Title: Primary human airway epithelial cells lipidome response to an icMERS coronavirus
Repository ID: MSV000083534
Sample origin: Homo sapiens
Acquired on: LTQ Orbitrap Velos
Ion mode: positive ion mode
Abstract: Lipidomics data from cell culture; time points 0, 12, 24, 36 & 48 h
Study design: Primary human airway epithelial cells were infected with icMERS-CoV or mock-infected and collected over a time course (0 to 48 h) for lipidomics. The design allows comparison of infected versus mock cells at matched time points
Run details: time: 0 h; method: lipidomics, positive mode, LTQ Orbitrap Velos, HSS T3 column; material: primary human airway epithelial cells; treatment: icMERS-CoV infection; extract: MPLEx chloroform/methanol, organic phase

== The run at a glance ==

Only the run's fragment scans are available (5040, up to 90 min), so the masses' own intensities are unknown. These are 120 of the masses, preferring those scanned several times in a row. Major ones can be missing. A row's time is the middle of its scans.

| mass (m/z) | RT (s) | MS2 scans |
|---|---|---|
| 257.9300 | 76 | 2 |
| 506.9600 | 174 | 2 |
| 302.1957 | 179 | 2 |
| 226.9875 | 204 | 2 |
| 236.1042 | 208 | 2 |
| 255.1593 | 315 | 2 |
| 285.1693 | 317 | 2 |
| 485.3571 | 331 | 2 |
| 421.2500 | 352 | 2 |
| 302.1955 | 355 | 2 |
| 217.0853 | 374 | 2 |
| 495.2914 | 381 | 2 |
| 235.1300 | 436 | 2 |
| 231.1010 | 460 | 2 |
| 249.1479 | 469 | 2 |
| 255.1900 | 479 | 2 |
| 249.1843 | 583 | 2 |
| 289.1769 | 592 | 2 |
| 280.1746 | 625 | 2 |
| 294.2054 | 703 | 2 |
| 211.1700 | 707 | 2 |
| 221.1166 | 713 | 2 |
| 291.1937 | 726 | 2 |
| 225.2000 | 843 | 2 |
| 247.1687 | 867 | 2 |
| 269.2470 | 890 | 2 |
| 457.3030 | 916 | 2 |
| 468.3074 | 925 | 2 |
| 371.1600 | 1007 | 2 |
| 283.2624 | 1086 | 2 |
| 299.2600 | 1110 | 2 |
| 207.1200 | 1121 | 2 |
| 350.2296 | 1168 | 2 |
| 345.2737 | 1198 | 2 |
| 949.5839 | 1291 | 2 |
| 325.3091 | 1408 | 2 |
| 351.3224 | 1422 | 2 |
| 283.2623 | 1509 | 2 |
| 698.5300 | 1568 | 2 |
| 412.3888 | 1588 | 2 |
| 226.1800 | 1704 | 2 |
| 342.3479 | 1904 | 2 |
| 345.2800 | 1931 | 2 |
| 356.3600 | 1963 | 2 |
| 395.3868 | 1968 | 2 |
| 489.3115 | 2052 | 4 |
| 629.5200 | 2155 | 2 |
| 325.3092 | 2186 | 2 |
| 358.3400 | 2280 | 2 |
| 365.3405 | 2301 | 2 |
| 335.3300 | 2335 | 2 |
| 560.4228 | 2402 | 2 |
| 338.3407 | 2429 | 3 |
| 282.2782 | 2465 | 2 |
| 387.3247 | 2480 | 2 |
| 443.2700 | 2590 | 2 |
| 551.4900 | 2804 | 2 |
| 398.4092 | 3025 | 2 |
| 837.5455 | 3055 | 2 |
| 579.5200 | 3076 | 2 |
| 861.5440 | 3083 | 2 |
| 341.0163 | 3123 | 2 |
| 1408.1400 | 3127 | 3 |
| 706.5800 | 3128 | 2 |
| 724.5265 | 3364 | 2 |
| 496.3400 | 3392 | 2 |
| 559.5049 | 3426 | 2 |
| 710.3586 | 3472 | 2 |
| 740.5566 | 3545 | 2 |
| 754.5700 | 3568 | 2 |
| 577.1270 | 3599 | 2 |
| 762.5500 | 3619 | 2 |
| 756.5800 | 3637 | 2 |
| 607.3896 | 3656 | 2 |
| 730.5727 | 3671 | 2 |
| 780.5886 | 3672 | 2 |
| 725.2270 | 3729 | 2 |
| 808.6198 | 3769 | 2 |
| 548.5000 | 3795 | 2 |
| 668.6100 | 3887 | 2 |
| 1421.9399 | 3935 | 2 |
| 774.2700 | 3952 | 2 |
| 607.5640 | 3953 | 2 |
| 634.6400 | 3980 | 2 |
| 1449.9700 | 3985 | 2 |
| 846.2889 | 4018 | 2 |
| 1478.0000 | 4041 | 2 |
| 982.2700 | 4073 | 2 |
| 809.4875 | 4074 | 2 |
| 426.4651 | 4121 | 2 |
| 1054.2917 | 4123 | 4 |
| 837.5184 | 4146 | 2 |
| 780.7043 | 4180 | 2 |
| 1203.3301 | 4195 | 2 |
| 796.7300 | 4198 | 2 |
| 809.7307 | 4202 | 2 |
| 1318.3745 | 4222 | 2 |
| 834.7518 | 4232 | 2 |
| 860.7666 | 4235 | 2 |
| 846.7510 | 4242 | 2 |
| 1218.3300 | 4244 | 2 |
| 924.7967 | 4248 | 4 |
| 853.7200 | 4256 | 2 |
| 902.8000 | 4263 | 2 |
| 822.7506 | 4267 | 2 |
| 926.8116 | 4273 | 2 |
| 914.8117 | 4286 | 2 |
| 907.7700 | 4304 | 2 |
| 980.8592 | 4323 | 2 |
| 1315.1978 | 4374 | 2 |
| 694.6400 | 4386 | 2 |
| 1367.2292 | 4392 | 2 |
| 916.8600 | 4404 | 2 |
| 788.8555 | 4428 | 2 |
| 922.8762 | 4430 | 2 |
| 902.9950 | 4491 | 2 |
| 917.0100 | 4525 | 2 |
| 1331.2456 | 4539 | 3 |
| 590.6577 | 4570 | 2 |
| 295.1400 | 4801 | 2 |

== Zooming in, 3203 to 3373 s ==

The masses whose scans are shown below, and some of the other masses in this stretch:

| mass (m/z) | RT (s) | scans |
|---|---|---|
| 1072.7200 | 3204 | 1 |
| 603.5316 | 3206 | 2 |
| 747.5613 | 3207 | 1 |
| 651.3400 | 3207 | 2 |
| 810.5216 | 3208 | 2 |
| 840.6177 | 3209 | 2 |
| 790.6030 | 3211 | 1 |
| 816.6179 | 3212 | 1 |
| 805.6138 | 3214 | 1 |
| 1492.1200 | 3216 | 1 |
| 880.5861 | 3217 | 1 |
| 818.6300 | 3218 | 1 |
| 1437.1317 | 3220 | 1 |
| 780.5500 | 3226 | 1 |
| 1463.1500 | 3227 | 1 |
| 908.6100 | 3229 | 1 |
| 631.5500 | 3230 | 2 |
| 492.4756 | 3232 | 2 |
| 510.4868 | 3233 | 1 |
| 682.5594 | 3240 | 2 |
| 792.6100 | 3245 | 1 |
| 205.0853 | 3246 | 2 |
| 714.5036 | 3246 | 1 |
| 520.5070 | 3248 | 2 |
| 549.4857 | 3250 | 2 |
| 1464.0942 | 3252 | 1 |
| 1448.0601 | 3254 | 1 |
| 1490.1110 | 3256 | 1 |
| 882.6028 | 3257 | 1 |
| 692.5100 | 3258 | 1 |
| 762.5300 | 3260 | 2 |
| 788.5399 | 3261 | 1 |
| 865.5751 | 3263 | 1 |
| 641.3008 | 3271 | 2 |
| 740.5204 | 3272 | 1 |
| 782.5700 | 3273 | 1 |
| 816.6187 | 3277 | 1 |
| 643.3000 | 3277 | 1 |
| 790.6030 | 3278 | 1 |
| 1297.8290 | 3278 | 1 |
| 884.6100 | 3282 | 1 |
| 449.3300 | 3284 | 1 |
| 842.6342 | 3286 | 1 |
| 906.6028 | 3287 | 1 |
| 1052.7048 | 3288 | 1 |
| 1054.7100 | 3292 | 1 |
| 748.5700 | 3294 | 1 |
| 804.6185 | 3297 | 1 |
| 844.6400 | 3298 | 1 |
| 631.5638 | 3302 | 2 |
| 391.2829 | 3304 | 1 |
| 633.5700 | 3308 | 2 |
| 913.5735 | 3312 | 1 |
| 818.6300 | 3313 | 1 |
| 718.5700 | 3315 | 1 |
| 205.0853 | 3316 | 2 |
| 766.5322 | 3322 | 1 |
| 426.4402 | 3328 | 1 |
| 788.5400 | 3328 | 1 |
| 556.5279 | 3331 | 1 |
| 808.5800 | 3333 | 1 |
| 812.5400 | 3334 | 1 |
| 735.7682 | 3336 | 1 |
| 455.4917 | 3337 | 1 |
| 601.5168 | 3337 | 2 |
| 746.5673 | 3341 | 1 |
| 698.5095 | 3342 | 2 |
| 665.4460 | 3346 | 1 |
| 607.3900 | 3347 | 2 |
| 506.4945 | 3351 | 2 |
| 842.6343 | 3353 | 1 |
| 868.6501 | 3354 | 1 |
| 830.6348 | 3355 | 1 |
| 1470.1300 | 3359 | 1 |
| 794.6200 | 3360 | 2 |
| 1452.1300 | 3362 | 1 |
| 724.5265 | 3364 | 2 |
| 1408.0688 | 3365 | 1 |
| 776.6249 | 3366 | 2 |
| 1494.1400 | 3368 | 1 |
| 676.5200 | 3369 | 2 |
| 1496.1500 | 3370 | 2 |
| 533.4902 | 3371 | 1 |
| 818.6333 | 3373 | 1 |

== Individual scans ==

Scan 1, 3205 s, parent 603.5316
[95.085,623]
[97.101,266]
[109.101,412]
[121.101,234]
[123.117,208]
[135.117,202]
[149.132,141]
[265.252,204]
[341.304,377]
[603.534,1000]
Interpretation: Ion C39H71O4+, likely [M+H-H2O]+ of C39H72O5; structure open. Confidence 0.90. Likely class: Glycerolipids.
Annotated peaks: 95.085: C7H11+; 97.101: C7H13+; 109.101: C8H13+; 121.101: C9H13+; 123.117: C9H15+; 135.117: C10H15+; 149.132: C11H17+; 265.252: C18H33O+; 341.304: C21H41O3+; 603.534: C39H71O4+ (precursor)

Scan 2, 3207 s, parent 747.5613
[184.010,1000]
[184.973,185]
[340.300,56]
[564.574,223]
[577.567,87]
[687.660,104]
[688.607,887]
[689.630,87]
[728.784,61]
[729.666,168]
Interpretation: Probably PC 32:2, C40H76NO8P, as [M+NH4]+.

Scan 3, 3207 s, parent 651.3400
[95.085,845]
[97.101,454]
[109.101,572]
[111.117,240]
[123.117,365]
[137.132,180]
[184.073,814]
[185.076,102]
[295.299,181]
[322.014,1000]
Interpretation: Low-mass fragments fit 137.132 C10H17+, 123.117 C9H15+, 111.117 C8H15+, 109.101 C8H13+, 97.101 C7H13+, 95.085 C7H11+. Candidate ion formulas, none certain: C40H47N2O6+, score 0.12.

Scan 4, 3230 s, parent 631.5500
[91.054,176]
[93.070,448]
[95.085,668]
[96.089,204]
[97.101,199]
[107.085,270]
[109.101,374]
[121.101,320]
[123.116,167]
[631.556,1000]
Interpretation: Low-mass fragments fit 123.116 C9H15+, 121.101 C9H13+, 109.101 C8H13+, 107.085 C8H11+, 97.101 C7H13+, 95.085 C7H11+, 93.070 C7H9+, 91.054 C7H7+. Candidate ion formulas, none certain: C37H75O7+, score 0.24.

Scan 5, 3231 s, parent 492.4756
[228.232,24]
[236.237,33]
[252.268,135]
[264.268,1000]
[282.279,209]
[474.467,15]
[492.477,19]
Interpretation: [M+H-H2O]+ of Cer 18:1;O2/14:0, C32H63NO3 (rule-based lipid annotation).
Annotated peaks: 252.268: C17H34N+; 264.268: C18H34N+; 282.279: C18H36NO+; 492.477: C32H62NO2+ (precursor)

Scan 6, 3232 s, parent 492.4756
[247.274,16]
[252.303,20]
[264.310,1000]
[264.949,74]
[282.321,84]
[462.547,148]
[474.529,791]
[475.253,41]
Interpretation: Composition C32H62NO2+; not identified further. This scan alone may not settle the call. Some main peaks are unassigned, so the spectrum may be mixed.

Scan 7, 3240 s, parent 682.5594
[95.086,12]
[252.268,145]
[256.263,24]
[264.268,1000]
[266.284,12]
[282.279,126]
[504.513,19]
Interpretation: Tentatively the lipid HexCer 34:1;O2 (C40H77NO8, [M+H-H2O]+). Confidence 0.63.
Annotated peaks: 252.268: C17H34N+; 264.268: C18H34N+; 282.279: C18H36NO+

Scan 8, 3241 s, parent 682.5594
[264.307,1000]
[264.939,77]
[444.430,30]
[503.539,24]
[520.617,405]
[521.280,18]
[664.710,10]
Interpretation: Composition C40H76NO7+; not identified further. This scan alone may not settle the call. Some main peaks are unassigned, so the spectrum may be mixed.

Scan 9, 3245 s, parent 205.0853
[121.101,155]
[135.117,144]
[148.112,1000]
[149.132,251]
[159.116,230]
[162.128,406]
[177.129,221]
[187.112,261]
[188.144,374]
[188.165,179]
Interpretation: Tentative composition C12H13O3+. The call may need more than this one scan.

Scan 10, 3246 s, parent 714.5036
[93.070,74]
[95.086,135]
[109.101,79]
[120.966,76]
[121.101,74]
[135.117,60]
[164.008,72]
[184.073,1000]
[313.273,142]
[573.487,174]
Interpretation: Composition C39H73NO8P+; not identified further. Confidence 0.99. Likely class: Glycerophospholipids.
Annotated peaks: 93.070: C7H9+; 95.086: C7H11+; 109.101: C8H13+; 121.101: C9H13+; 135.117: C10H15+; 184.073: C5H15NO4P+; 313.273: C19H37O3+; 573.487: C37H65O4+

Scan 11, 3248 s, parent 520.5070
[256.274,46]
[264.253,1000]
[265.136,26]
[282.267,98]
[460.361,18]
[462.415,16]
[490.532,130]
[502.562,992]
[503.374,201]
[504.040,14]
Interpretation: Composition C34H66NO2+; not identified further. This scan alone may not settle the call. Some main peaks are unassigned, so the spectrum may be mixed.

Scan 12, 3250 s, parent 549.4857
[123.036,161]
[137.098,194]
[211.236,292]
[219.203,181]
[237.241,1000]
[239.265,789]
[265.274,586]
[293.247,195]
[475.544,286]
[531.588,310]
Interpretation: Composition C35H65O4+; not identified further. This scan alone may not settle the call. Some main peaks are unassigned, so the spectrum may be mixed.

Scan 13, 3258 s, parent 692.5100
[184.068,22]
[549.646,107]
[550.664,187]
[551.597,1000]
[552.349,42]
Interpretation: Reads as inorganic or metal-containing ion. Confidence 0.65.

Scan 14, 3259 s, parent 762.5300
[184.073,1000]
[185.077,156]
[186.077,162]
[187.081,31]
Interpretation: Ion C40H77NO10P+, likely [M+H]+ of C40H76NO10P; structure open. Confidence 0.97. Likely class: Glycerophospholipids.
Annotated peaks: 184.073: C5H15NO4P+

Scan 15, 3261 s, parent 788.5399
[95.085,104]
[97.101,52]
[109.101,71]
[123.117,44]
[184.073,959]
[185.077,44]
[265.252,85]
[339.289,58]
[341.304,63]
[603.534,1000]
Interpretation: Lipid: PS 36:2 (C42H78NO10P, [M+H]+).
Annotated peaks: 95.085: C7H11+; 97.101: C7H13+; 109.101: C8H13+; 123.117: C9H15+; 265.252: C18H33O+; 339.289: C21H39O3+; 341.304: C21H41O3+; 603.534: C39H71O4+

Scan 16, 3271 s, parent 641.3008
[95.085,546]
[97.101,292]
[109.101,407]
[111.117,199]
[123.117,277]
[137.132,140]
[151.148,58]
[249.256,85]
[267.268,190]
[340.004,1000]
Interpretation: Low-mass fragments fit 151.148 C11H19+, 137.132 C10H17+, 123.117 C9H15+, 111.117 C8H15+, 109.101 C8H13+, 97.101 C7H13+, 95.085 C7H11+.

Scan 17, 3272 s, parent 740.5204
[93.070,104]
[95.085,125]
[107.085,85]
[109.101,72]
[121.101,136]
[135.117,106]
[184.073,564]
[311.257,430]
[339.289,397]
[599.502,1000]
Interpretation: Composition C41H75NO8P+; not identified further. Confidence 1.00. Likely class: Glycerophospholipids.
Annotated peaks: 93.070: C7H9+; 95.085: C7H11+; 107.085: C8H11+; 109.101: C8H13+; 121.101: C9H13+; 135.117: C10H15+; 184.073: C5H15NO4P+; 311.257: C19H35O3+; 339.289: C21H39O3+; 599.502: C39H67O4+

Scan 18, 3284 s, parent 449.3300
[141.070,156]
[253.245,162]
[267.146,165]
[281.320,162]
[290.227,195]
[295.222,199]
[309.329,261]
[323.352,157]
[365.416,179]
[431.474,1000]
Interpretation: Low-mass fragments fit 141.070 C11H9+.

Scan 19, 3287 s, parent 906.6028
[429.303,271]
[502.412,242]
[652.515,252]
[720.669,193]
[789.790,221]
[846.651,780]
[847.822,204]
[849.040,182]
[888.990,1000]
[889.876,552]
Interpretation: Tentative composition C47H89NO13P+. Some main peaks are unassigned, so the spectrum may be mixed.

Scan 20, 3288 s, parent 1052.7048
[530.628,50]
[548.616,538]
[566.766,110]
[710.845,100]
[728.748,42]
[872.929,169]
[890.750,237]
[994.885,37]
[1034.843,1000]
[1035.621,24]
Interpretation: Tentative composition C54H102NO18+. Another ion of the same compound would help confirm this. Some main peaks are unassigned, so the spectrum may be mixed.

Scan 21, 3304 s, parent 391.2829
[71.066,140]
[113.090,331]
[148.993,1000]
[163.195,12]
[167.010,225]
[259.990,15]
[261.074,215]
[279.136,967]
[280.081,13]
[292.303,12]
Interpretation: Composition C24H39O4+; not identified further. This scan alone may not settle the call. Some main peaks are unassigned, so the spectrum may be mixed.

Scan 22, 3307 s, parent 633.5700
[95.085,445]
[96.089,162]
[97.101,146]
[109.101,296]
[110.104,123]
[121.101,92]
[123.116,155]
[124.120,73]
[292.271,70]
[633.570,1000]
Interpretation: Low-mass fragments fit 123.116 C9H15+, 121.101 C9H13+, 109.101 C8H13+, 97.101 C7H13+, 95.085 C7H11+.

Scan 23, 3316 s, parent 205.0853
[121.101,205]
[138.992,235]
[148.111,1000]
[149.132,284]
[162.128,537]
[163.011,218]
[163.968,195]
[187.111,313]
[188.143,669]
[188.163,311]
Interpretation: Unknown.

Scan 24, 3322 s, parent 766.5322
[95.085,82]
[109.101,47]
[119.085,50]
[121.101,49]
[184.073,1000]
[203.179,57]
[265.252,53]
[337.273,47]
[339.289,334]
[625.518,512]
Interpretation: Composition C43H77NO8P+; not identified further. Confidence 1.00. Likely class: Glycerophospholipids.
Annotated peaks: 95.085: C7H11+; 109.101: C8H13+; 119.085: C9H11+; 121.101: C9H13+; 184.073: C5H15NO4P+; 203.179: C15H23+; 265.252: C18H33O+; 337.273: C21H37O3+; 339.289: C21H39O3+; 625.518: C41H69O4+

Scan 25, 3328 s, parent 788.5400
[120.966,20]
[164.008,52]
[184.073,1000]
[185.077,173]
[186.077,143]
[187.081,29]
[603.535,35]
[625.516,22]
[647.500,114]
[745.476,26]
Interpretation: Probably PS 36:2, C42H78NO10P, as [M+H]+. Confidence 0.90.
Annotated peaks: 184.073: C5H15NO4P+; 647.500: C36H72O7P+

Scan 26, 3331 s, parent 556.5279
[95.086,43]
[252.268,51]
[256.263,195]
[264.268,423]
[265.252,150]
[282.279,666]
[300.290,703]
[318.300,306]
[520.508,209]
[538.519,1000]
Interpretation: Tentatively the lipid Cer 34:0;O3 (C34H69NO4, [M+H]+). Confidence 0.69.
Annotated peaks: 95.086: C7H11+; 252.268: C17H34N+; 256.263: C16H34NO+; 264.268: C18H34N+; 265.252: C18H33O+; 282.279: C18H36NO+; 300.290: C18H38NO2+; 318.300: C18H40NO3+; 520.508: C34H66NO2+ (loss of 2 H2O); 538.519: C34H68NO3+ (loss of H2O)

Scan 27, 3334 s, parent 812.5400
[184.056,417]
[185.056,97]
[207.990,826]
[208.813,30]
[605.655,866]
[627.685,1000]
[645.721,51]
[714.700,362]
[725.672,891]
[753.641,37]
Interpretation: Tentative composition C44H79NO10P+. Some main peaks are unassigned, so the spectrum may be mixed.

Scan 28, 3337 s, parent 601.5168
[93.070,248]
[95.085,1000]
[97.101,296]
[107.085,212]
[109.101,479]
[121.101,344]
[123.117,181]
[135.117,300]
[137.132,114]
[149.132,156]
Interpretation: Ion C39H69O4+, likely [M+H-H2O]+ of C39H70O5; structure open. Confidence 0.83.
Annotated peaks: 93.070: C7H9+; 95.085: C7H11+; 97.101: C7H13+; 107.085: C8H11+; 109.101: C8H13+; 121.101: C9H13+; 123.117: C9H15+; 135.117: C10H15+; 137.132: C10H17+; 149.132: C11H17+

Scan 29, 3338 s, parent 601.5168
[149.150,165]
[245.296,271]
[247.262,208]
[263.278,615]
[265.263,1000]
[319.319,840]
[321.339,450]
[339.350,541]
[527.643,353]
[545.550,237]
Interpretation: Tentative composition C39H69O4+. Some main peaks are unassigned, so the spectrum may be mixed.

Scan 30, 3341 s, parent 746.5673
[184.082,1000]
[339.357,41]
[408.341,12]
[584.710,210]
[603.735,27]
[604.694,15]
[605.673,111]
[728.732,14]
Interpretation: Tentative composition C41H81NO8P+.

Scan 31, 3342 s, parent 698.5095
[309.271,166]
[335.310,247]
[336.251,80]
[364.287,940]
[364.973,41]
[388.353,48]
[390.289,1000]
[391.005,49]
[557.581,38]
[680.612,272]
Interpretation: Composition C39H73NO7P+; not identified further. Confidence 0.98. Likely class: Glycerophospholipids. This scan alone may not settle the call.
Annotated peaks: 336.251: C20H34NO3+

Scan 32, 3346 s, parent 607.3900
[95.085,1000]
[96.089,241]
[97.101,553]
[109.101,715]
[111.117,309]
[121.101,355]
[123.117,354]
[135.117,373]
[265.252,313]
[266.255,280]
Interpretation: Low-mass fragments fit 135.117 C10H15+, 123.117 C9H15+, 121.101 C9H13+, 111.117 C8H15+, 109.101 C8H13+, 97.101 C7H13+, 95.085 C7H11+. Candidate ion formulas, none certain: C45H51O+, score 0.09.

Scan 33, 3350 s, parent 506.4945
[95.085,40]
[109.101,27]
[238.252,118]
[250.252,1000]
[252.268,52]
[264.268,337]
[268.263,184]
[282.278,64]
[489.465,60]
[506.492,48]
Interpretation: Ion C33H64NO2+, likely [M+H-H2O]+ of C33H65NO3; structure open. Confidence 0.96. Likely class: Sphingolipids.
Annotated peaks: 238.252: C16H32N+; 250.252: C17H32N+; 252.268: C17H34N+; 264.268: C18H34N+; 268.263: C17H34NO+; 282.278: C18H36NO+; 489.465: C33H61O2+ (loss of NH3); 506.492: C33H64NO2+ (precursor)

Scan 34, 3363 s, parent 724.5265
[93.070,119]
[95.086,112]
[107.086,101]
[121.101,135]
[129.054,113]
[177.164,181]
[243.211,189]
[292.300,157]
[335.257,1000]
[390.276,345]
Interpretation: Composition C41H75NO7P+; not identified further. Confidence 0.99. Likely class: Glycerophospholipids.
Annotated peaks: 93.070: C7H9+; 95.086: C7H11+; 107.086: C8H11+; 121.101: C9H13+; 129.054: C6H9O3+; 177.164: C13H21+; 243.211: C18H27+; 292.300: C20H38N+; 335.257: C21H35O3+; 390.276: C20H41NO4P+

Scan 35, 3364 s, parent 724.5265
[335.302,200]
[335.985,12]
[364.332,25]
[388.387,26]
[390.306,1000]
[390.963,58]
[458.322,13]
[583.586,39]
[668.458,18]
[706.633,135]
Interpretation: Composition C41H75NO7P+; not identified further. Confidence 0.97. Likely class: Glycerophospholipids. This scan alone may not settle the call.

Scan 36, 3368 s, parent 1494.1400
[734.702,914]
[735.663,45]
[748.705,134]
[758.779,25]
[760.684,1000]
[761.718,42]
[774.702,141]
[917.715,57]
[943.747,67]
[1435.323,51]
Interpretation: Tentative composition C80H164N2NaO16P2+. Another ion of the same compound would help confirm this. Some main peaks are unassigned, so the spectrum may be mixed.

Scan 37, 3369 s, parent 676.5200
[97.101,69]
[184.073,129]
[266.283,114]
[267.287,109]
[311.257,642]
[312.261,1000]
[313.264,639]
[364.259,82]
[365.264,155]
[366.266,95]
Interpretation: Low-mass fragments fit 97.101 C7H13+.

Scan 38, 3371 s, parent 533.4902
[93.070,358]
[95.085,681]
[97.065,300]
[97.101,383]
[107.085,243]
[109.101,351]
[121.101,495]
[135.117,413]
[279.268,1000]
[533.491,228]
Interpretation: Composition C35H65O3+; not identified further. Confidence 0.94.
Annotated peaks: 93.070: C7H9+; 95.085: C7H11+; 97.065: C6H9O+; 97.101: C7H13+; 107.085: C8H11+; 109.101: C8H13+; 121.101: C9H13+; 135.117: C10H15+; 279.268: C19H35O+; 533.491: C35H65O3+ (precursor)

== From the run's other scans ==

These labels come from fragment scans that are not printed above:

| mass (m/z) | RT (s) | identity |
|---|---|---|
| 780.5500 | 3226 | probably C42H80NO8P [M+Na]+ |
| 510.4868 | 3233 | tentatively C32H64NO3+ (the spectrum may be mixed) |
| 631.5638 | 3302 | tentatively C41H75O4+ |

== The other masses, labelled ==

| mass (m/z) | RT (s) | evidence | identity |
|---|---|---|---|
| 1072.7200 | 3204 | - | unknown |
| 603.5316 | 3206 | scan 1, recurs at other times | probably C39H72O5 [M+H-H2O]+ (perhaps background, or a peak's tail) |
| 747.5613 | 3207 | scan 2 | likely PC 32:2, C40H76NO8P [M+NH4]+ |
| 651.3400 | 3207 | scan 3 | unknown |
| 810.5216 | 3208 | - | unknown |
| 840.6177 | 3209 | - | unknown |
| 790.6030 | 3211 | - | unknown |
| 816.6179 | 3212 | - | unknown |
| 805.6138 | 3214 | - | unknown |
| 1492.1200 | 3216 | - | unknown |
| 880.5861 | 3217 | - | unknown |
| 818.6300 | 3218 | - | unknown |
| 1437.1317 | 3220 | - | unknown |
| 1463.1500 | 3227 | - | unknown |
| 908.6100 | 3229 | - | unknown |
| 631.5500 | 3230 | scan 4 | unknown |
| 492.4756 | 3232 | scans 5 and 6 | Cer 18:1;O2/14:0, C32H63NO3 [M+H-H2O]+ |
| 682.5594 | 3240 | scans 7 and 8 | tentatively HexCer 34:1;O2, C40H77NO8 [M+H-H2O]+ |
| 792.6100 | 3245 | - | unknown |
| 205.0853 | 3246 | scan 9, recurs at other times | tentatively C12H13O3+ (perhaps background, or a peak's tail) |
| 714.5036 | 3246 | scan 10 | C39H73NO8P+ |
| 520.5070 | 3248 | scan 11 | probably C34H66NO2+ (the spectrum may be mixed) |
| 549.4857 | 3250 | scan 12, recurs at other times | probably C35H65O4+ (the spectrum may be mixed) (perhaps background, or a peak's tail) |
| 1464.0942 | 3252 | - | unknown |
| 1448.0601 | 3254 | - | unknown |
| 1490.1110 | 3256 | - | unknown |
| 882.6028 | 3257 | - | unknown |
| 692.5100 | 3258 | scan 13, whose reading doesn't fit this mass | unknown |
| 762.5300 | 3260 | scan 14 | probably C40H76NO10P [M+H]+ |
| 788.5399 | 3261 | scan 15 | PS 36:2, C42H78NO10P [M+H]+ |
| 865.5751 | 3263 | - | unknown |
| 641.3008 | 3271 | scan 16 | unknown |
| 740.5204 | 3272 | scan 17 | C41H75NO8P+ |
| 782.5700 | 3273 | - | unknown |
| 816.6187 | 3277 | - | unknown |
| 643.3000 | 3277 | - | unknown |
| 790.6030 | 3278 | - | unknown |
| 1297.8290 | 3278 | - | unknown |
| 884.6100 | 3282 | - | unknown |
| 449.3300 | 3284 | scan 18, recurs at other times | unknown (perhaps background, or a peak's tail) |
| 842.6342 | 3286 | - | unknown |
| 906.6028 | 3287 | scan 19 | tentatively C47H89NO13P+ (the spectrum may be mixed) |
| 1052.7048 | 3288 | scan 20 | tentatively C54H102NO18+ (the spectrum may be mixed) |
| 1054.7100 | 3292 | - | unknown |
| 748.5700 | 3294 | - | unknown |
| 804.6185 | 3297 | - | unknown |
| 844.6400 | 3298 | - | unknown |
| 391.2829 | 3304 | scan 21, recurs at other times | probably C24H39O4+ (the spectrum may be mixed) (perhaps background, or a peak's tail) |
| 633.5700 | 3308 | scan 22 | unknown |
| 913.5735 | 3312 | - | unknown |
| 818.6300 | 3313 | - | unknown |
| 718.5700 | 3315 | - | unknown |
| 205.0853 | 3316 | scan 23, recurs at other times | unknown (perhaps background, or a peak's tail) |
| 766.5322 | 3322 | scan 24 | C43H77NO8P+ |
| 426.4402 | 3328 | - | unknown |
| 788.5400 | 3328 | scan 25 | likely PS 36:2, C42H78NO10P [M+H]+ |
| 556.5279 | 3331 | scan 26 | tentatively Cer 34:0;O3, C34H69NO4 [M+H]+ |
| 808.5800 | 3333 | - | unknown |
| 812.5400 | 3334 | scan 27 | tentatively C44H79NO10P+ (the spectrum may be mixed) |
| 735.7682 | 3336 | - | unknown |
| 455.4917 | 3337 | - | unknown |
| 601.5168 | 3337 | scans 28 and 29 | probably C39H70O5 [M+H-H2O]+ |
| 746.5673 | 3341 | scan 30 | tentatively C41H81NO8P+ |
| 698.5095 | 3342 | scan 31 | probably C39H73NO7P+ |
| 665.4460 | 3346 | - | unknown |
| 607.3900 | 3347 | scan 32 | unknown |
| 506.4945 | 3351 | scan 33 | probably C33H65NO3 [M+H-H2O]+ |
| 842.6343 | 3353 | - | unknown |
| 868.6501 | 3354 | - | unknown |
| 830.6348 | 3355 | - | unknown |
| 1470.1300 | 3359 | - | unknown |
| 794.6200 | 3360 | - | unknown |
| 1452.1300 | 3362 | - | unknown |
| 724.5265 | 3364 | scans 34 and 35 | C41H75NO7P+ |
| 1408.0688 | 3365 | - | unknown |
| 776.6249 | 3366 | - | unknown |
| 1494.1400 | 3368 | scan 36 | tentatively C80H164N2NaO16P2+ (the spectrum may be mixed) |
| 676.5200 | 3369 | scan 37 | unknown |
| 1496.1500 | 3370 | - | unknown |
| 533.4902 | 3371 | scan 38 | C35H65O3+ |
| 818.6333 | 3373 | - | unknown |